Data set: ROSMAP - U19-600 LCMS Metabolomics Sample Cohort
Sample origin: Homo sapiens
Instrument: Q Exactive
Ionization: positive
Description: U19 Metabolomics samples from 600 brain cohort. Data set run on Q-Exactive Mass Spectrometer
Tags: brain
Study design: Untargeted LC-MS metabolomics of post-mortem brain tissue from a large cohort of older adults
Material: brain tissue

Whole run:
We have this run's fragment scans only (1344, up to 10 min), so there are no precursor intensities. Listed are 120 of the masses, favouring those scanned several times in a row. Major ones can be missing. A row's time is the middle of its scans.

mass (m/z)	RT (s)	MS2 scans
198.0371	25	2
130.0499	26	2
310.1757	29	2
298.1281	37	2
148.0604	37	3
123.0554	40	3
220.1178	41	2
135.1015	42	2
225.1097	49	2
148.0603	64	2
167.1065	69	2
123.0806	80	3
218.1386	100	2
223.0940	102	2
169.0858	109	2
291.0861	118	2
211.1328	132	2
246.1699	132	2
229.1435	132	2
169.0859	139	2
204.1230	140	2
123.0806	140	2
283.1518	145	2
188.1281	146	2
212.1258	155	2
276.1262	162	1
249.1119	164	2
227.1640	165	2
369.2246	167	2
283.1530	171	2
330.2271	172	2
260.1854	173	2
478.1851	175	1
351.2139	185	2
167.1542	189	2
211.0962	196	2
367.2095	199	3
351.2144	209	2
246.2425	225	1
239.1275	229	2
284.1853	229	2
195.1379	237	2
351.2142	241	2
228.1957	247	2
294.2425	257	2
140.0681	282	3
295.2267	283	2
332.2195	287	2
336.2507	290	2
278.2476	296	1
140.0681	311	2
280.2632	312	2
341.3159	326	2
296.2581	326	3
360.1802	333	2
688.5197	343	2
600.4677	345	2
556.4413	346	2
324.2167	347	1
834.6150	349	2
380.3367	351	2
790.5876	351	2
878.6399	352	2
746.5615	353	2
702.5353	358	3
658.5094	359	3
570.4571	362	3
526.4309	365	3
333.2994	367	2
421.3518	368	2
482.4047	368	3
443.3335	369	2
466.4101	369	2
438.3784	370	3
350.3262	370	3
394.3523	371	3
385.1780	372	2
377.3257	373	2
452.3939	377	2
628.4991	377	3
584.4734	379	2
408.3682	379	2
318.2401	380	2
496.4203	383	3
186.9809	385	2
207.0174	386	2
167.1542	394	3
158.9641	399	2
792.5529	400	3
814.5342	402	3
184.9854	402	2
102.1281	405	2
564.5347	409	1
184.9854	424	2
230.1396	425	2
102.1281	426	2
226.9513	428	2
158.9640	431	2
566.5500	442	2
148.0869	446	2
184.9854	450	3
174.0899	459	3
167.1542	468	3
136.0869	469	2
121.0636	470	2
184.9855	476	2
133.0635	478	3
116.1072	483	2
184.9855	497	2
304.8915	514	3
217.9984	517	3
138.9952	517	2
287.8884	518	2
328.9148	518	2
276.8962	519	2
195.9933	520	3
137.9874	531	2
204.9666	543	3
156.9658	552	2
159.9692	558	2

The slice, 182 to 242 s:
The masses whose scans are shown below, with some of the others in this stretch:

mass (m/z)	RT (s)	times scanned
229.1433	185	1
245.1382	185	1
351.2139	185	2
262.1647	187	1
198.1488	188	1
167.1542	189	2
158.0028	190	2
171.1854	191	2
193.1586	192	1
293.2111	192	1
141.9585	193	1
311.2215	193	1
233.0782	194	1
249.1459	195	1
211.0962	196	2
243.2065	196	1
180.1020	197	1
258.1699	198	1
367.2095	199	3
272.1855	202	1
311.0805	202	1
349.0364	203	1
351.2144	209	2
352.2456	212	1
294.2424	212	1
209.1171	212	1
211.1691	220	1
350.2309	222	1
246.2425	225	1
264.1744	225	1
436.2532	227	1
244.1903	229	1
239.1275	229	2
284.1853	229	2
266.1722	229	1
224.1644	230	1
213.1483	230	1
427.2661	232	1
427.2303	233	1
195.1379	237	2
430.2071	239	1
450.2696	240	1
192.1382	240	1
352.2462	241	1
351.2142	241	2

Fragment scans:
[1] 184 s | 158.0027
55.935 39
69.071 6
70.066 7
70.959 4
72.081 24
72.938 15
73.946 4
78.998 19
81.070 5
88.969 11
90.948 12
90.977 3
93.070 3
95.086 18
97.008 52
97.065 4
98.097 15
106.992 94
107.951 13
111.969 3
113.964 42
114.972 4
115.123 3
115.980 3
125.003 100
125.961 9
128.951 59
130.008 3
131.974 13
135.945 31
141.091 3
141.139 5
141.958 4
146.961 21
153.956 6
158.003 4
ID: Probably not a sample metabolite as such: iron adduct ion, FeC5H10O2+. This scan alone may not settle the call.

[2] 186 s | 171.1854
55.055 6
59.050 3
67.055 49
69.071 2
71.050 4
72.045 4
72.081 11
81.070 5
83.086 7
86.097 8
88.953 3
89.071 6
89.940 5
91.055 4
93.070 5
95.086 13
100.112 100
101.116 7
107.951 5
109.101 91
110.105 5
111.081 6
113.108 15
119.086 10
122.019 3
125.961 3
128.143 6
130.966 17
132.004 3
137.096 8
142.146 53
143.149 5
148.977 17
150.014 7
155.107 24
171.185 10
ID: Ion C10H23N2+, likely [M+H]+ of C10H22N2; structure open.
Peak assignments:
  55.055 = C4H7+ loss of C6H16N2
  67.055 = C5H7+
  72.081 = C4H10N+ loss of C6H13N
  81.070 = C6H9+
  83.086 = C6H11+ loss of C4H12N2
  86.097 = C5H12N+ loss of C5H11N
  93.070 = C7H9+
  100.112 = C6H14N+ loss of C4H9N
  113.108 = C6H13N2+ loss of C4H10
  128.143 = C8H18N+ loss of C2H5N
  171.185 = precursor

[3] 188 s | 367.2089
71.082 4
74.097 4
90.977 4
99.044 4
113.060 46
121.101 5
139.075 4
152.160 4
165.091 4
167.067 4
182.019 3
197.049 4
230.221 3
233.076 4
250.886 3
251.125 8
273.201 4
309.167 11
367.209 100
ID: Tentative composition C18H32NaO6+.
Peak assignments:
  99.044 = C5H7O2+
  113.060 = C6H9O2+
  121.101 = C9H13+
  139.075 = C8H11O2+
  165.091 = C10H13O2+
  251.125 = C12H20NaO4+ loss of C6H12O2
  309.167 = C15H26NaO5+ loss of C3H6O
  367.209 = precursor

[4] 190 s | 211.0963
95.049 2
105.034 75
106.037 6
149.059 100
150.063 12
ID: [M+H]+ of C11H14O4, probably 2-(2-Hydroxyethoxy)ethyl benzoate, O=C(OCCOCCO)c1ccccc1. Class: Benzene and substituted derivatives.
Chance of each structure for C11H14O4 [M+H]+:
  2-(2-Hydroxyethoxy)ethyl benzoate, O=C(OCCOCCO)c1ccccc1, p=76%
  not listed, p=24%
Peak assignments:
  105.034 = C7H5O+ benzoyl
  149.059 = C9H9O2+ (piece *CCOC(=O)c1ccccc1)

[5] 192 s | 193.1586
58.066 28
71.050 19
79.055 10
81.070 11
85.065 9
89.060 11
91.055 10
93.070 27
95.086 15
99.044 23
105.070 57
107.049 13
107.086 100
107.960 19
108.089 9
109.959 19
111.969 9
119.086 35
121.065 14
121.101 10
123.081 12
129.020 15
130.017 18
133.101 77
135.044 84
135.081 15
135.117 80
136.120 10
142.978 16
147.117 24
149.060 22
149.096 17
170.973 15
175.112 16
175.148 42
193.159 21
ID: Ion C13H21O+, likely [M+H]+ of C13H20O; structure open.
Peak assignments:
  71.050 = C4H7O+ loss of C9H14
  79.055 = C6H7+ loss of C7H14O
  81.070 = C6H9+ loss of C7H12O
  85.065 = C5H9O+ loss of C8H12
  91.055 = C7H7+ loss of C6H14O
  93.070 = C7H9+ loss of C6H12O
  95.086 = C7H11+ loss of C6H10O
  105.070 = C8H9+ loss of C5H12O
  107.049 = C7H7O+ loss of C6H14
  107.086 = C8H11+ loss of C5H10O
  119.086 = C9H11+ loss of C4H10O
  121.065 = C8H9O+ loss of C5H12
  121.101 = C9H13+ loss of C4H8O
  123.081 = C8H11O+ loss of C5H10
  133.101 = C10H13+ loss of C3H8O
  135.081 = C9H11O+ loss of C4H10
  135.117 = C10H15+ loss of C3H6O
  147.117 = C11H15+ loss of C2H6O
  149.096 = C10H13O+ loss of C3H8
  175.148 = C13H19+ loss of H2O
  193.159 = precursor

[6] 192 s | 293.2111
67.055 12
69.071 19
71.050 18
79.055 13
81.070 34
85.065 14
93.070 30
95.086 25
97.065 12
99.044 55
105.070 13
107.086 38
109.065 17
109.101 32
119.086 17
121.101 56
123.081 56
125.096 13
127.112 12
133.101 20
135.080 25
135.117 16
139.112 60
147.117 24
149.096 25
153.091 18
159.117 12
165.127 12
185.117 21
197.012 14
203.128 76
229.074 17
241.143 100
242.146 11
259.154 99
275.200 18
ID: Composition C18H29O3+; not identified further.
Peak assignments:
  67.055 = C5H7+
  69.071 = C5H9+
  71.050 = C4H7O+
  79.055 = C6H7+
  81.070 = C6H9+
  85.065 = C5H9O+
  93.070 = C7H9+
  95.086 = C7H11+ loss of C11H18O3
  97.065 = C6H9O+ loss of C12H20O2
  99.044 = C5H7O2+ loss of C13H22O
  105.070 = C8H9+ loss of C10H20O3
  107.086 = C8H11+ loss of C10H18O3
  109.065 = C7H9O+ loss of C11H20O2
  109.101 = C8H13+ loss of C10H16O3
  119.086 = C9H11+ loss of C9H18O3
  121.101 = C9H13+ loss of C9H16O3
  123.081 = C8H11O+ loss of C10H18O2
  125.096 = C8H13O+ loss of C10H16O2
  127.112 = C8H15O+ loss of C10H14O2
  133.101 = C10H13+ loss of C8H16O3
  135.080 = C9H11O+ loss of C9H18O2
  135.117 = C10H15+ loss of C8H14O3
  139.112 = C9H15O+ loss of C9H14O2
  147.117 = C11H15+ loss of C7H14O3
  149.096 = C10H13O+ loss of C8H16O2
  153.091 = C9H13O2+ loss of C9H16O
  159.117 = C12H15+ loss of C6H14O3
  165.127 = C11H17O+ loss of C7H12O2
  185.117 = C10H17O3+ loss of C8H12

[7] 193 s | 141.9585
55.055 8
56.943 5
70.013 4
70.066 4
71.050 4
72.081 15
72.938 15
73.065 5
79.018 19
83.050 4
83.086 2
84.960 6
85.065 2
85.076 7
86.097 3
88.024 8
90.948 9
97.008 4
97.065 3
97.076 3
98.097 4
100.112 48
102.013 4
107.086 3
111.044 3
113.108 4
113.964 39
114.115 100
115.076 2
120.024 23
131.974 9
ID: Probably not a sample metabolite as such: iron adduct ion, FeC3H4NO2+.

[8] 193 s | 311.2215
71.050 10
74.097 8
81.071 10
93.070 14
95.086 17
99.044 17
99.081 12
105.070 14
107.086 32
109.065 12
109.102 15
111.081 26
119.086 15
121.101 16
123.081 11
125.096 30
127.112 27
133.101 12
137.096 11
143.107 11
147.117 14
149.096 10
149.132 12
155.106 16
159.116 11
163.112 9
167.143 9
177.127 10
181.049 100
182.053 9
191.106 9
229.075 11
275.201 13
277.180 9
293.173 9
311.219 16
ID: Composition C18H31O4+; not identified further.
Peak assignments:
  71.050 = C4H7O+
  81.071 = C6H9+
  93.070 = C7H9+
  95.086 = C7H11+
  99.044 = C5H7O2+
  99.081 = C6H11O+
  105.070 = C8H9+
  107.086 = C8H11+
  109.065 = C7H9O+
  109.102 = C8H13+
  111.081 = C7H11O+
  119.086 = C9H11+ loss of C9H20O4
  121.101 = C9H13+ loss of C9H18O4
  123.081 = C8H11O+ loss of C10H20O3
  125.096 = C8H13O+ loss of C10H18O3
  127.112 = C8H15O+ loss of C10H16O3
  133.101 = C10H13+ loss of C8H18O4
  137.096 = C9H13O+ loss of C9H18O3
  143.107 = C8H15O2+ loss of C10H16O2
  147.117 = C11H15+ loss of C7H16O4
  149.096 = C10H13O+ loss of C8H18O3
  149.132 = C11H17+ loss of C7H14O4
  155.106 = C9H15O2+ loss of C9H16O2
  159.116 = C12H15+
  163.112 = C11H15O+ loss of C7H16O3
  167.143 = C11H19O+ loss of C7H12O3
  177.127 = C12H17O+ loss of C6H14O3
  275.201 = C18H27O2+ loss of 2 H2O
  277.180 = C17H25O3+
  311.219 = precursor

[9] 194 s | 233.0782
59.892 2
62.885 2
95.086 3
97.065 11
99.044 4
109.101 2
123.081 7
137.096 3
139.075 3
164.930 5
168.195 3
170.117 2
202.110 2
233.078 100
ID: Appears at about the same time as scan 4, and together they fit one molecule, C11H14O4, as [M+H]+ there and [M+Na]+ here. So this ion is probably C11H14NaO4+.
Peak assignments:
  95.086 = C7H11+ loss of C4H3NaO4
  97.065 = C6H9O+ loss of C5H5NaO3
  99.044 = C5H7O2+ loss of C6H7NaO2
  109.101 = C8H13+ loss of C3HNaO4
  123.081 = C8H11O+ loss of C3H3NaO3
  137.096 = C9H13O+ loss of C2HNaO3
  139.075 = C8H11O2+ loss of C3H3NaO2
  233.078 = precursor

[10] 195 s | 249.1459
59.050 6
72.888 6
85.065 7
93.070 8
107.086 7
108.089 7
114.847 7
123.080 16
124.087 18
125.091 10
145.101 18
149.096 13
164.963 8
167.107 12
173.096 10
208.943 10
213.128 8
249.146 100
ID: Ion C13H22NaO3+, likely [M+Na]+ of C13H22O3; structure open. This ion alone may not settle the call.
Peak assignments:
  59.050 = C3H7O+ loss of C10H15NaO2
  85.065 = C5H9O+ loss of C8H13NaO2
  93.070 = C7H9+ loss of C6H13NaO3
  107.086 = C8H11+ loss of C5H11NaO3
  123.080 = C8H11O+ loss of C5H11NaO2
  145.101 = C11H13+
  149.096 = C10H13O+
  167.107 = C10H15O2+ loss of C3H7NaO
  249.146 = precursor

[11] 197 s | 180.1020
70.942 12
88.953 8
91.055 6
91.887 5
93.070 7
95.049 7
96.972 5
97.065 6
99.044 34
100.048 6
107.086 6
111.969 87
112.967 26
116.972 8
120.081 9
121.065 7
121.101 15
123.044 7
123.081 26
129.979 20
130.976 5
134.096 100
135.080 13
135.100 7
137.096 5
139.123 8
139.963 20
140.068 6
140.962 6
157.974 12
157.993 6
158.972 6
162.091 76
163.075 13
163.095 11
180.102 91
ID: Ion C10H14NO2+, likely [M+H]+ of C10H13NO2; structure open.
Peak assignments:
  91.055 = C7H7+ loss of C3H7NO2
  93.070 = C7H9+ loss of C3H5NO2
  95.049 = C6H7O+ loss of C4H7NO
  97.065 = C6H9O+ loss of C4H5NO
  99.044 = C5H7O2+ loss of C5H7N
  107.086 = C8H11+ loss of C2H3NO2
  120.081 = C8H10N+ loss of C2H4O2
  121.065 = C8H9O+ loss of C2H5NO
  121.101 = C9H13+ loss of CHNO2
  123.044 = C7H7O2+ loss of C3H7N
  123.081 = C8H11O+ loss of C2H3NO
  134.096 = C9H12N+ loss of CH2O2
  135.080 = C9H11O+ loss of CH3NO
  137.096 = C9H13O+ loss of HNCO
  162.091 = C10H12NO+ loss of H2O
  163.075 = C10H11O2+ loss of NH3
  180.102 = precursor

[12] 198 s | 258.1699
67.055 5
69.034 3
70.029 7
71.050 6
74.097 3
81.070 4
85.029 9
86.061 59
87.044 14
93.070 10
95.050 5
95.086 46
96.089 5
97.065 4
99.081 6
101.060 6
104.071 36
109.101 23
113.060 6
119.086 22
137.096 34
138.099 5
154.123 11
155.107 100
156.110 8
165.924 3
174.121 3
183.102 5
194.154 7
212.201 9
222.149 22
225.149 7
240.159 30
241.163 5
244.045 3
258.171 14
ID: Ion C13H24NO4+, likely [M+H]+ of C13H23NO4; structure open.
Peak assignments:
  67.055 = C5H7+ loss of C8H17NO4
  70.029 = C3H4NO+ loss of C10H20O3
  71.050 = C4H7O+ loss of C9H17NO3
  85.029 = C4H5O2+ loss of C9H19NO2
  86.061 = C4H8NO+ loss of C9H16O3
  87.044 = C4H7O2+ loss of C9H17NO2
  93.070 = C7H9+ loss of C6H15NO4
  95.050 = C6H7O+ loss of C7H17NO3
  95.086 = C7H11+ loss of C6H13NO4
  99.081 = C6H11O+ loss of C7H13NO3
  101.060 = C5H9O2+ loss of C8H15NO2
  104.071 = C4H10NO2+ loss of C9H14O2
  109.101 = C8H13+ loss of C5H11NO4
  113.060 = C6H9O2+ loss of C7H15NO2
  119.086 = C9H11+
  137.096 = C9H13O+ loss of C4H11NO3
  154.123 = C9H16NO+ loss of C4H8O3
  155.107 = C9H15O2+ loss of C4H9NO2
  183.102 = C10H15O3+ loss of C3H9NO
  194.154 = C12H20NO+ loss of CH2O2 + H2O
  222.149 = C13H20NO2+ loss of 2 H2O
  240.159 = C13H22NO3+ loss of H2O
  258.171 = precursor

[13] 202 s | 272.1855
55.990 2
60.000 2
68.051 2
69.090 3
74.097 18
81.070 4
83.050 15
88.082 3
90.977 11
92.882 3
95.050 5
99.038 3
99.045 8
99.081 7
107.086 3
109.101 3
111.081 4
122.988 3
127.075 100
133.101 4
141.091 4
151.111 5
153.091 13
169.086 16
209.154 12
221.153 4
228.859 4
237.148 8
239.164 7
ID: Ion C14H26NO4+, likely [M+NH4]+ of C14H22O4; structure open.
Peak assignments:
  83.050 = C5H7O+ loss of C9H19NO3
  95.050 = C6H7O+ loss of C8H19NO3
  99.045 = C5H7O2+ loss of C9H19NO2
  99.081 = C6H11O+ loss of C8H15NO3
  127.075 = C7H11O2+ loss of C7H15NO2
  133.101 = C10H13+
  151.111 = C10H15O+ loss of C4H11NO3
  153.091 = C9H13O2+ loss of C5H13NO2
  169.086 = C9H13O3+ loss of C5H13NO
  209.154 = C13H21O2+ loss of CH5NO2
  237.148 = C14H21O3+ loss of H2O + NH3

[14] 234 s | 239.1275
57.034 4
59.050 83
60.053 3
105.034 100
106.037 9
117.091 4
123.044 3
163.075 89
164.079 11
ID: Ion C13H19O4+, likely [M+H]+ of C13H18O4; structure open. Class: Benzene and substituted derivatives.
Chance of each structure for C13H18O4 [M+H]+:
  1-(1-hydroxypropan-2-yloxy)propan-2-yl benzoate, CC(CO)OCC(C)OC(=O)c1ccccc1, p=5%
  3-(3-hydroxypropoxy)propyl benzoate, O=C(OCCCOCCCO)c1ccccc1, p=4%
  1-(2-hydroxypropoxy)propan-2-yl benzoate, CC(O)COCC(C)OC(=O)c1ccccc1, p=3%
  not listed, p=88%
Peak assignments:
  57.034 = C3H5O+ loss of C10H14O3
  59.050 = C3H7O+ loss of C10H12O3
  105.034 = C7H5O+ loss of C6H14O3
  163.075 = C10H11O2+ loss of C3H8O2

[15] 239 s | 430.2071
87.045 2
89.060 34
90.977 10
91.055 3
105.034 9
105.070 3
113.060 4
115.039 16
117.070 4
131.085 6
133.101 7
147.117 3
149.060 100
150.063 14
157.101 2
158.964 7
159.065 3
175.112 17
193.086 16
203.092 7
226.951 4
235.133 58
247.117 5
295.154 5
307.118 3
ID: Ion C20H32NO9+, likely [M+NH4]+ of C20H28O9; structure open. Class: Benzene and substituted derivatives.
Chance of each structure for C20H28O9 [M+NH4]+:
  O=C(CCCC(=O)OCCOCCOC(=O)c1ccccc1)OCCOCCO (in silico), p=12%
  not listed, p=88%
Peak assignments:
  89.060 = C4H9O2+
  105.034 = C7H5O+
  113.060 = C6H9O2+
  115.039 = C5H7O3+
  131.085 = C10H11+
  133.101 = C10H13+
  149.060 = C9H9O2+
  175.112 = C12H15O+
  193.086 = C11H13O3+
  203.092 = C9H15O5+
  235.133 = C14H19O3+ loss of C6H13NO6
  247.117 = C11H19O6+ loss of C9H13NO3
  295.154 = C16H23O5+ loss of C4H9NO4

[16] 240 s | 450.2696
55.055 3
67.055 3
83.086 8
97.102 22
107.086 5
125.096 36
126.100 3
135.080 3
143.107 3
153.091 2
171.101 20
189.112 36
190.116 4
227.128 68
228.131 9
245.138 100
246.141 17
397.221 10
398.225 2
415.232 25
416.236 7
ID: Tentative composition C21H40NO9+.
Peak assignments:
  83.086 = C6H11+
  97.102 = C7H13+
  107.086 = C8H11+
  125.096 = C8H13O+
  171.101 = C9H15O3+
  189.112 = C9H17O4+
  227.128 = C12H19O4+
  245.138 = C12H21O5+

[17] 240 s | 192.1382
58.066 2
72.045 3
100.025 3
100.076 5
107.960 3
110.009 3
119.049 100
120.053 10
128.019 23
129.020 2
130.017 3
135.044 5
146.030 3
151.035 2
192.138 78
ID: Composition C12H18NO+; not identified further. Class: Benzene and substituted derivatives.
Peak assignments:
  100.076 = C5H10NO+ loss of C7H8
  119.049 = C8H7O+ loss of C4H11N
  192.138 = precursor

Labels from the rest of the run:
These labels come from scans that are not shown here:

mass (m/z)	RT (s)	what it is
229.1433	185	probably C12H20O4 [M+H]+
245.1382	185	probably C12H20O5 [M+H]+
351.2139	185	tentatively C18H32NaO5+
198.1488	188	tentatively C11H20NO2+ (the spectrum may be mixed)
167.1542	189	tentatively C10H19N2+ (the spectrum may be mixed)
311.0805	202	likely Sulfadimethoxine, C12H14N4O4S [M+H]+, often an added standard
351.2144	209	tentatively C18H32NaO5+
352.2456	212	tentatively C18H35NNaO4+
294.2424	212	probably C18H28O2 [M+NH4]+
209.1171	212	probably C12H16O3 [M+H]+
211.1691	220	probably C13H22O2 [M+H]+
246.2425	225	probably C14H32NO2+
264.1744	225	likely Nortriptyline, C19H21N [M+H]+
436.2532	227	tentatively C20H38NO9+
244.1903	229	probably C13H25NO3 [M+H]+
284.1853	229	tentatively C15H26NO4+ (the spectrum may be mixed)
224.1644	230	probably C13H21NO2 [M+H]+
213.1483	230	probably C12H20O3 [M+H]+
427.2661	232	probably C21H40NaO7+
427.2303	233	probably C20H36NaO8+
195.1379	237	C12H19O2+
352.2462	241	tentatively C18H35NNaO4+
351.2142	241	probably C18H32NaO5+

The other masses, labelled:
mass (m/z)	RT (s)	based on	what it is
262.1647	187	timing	probably [M+NH4]+ of the molecule that gives 245.1382 (C12H20O5)
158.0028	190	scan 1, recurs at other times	probably an iron adduct ion (perhaps background, or a peak's tail)
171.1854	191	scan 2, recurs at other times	probably C10H22N2 [M+H]+ (perhaps background, or a peak's tail)
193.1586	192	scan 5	probably C13H20O [M+H]+
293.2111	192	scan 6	C18H29O3+
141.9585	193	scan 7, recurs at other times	probably an iron adduct ion (perhaps background, or a peak's tail)
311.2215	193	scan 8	C18H31O4+
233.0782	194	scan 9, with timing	probably [M+Na]+ of the molecule that gives 211.0962 (likely 2-(2-Hydroxyethoxy)ethyl benzoate), usually a lab contaminant
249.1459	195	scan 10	probably C13H22O3 [M+Na]+
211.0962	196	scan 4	likely 2-(2-Hydroxyethoxy)ethyl benzoate, C11H14O4 [M+H]+, usually a lab contaminant
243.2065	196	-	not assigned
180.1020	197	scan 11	probably C10H13NO2 [M+H]+
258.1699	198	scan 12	probably C13H23NO4 [M+H]+
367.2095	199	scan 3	tentatively C18H32NaO6+
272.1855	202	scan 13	probably C14H22O4 [M+NH4]+
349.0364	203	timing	probably [M+K]+ of the molecule that gives 311.0805 (likely Sulfadimethoxine), often an added standard
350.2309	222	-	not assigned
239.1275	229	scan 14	probably C13H18O4 [M+H]+
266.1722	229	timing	probably [M+Na]+ of the molecule that gives 244.1903 (C13H25NO3)
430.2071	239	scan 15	probably C20H28O9 [M+NH4]+
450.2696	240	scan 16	tentatively C21H40NO9+
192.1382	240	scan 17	C12H18NO+

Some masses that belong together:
- At 185 s, 2 masses probably come from one molecule, C12H20O5: 245.1382 [M+H]+ and 262.1647 [M+NH4]+.
- At 196 s, 2 masses probably come from one molecule, likely 2-(2-Hydroxyethoxy)ethyl benzoate (C11H14O4), usually a lab contaminant: 211.0962 [M+H]+ and 233.0782 [M+Na]+.
- At 202 s, 2 masses probably come from one molecule, likely Sulfadimethoxine (C12H14N4O4S), often an added standard: 311.0805 [M+H]+ and 349.0364 [M+K]+.
- At 229 s, 2 masses probably come from one molecule, C13H25NO3: 244.1903 [M+H]+ and 266.1722 [M+Na]+.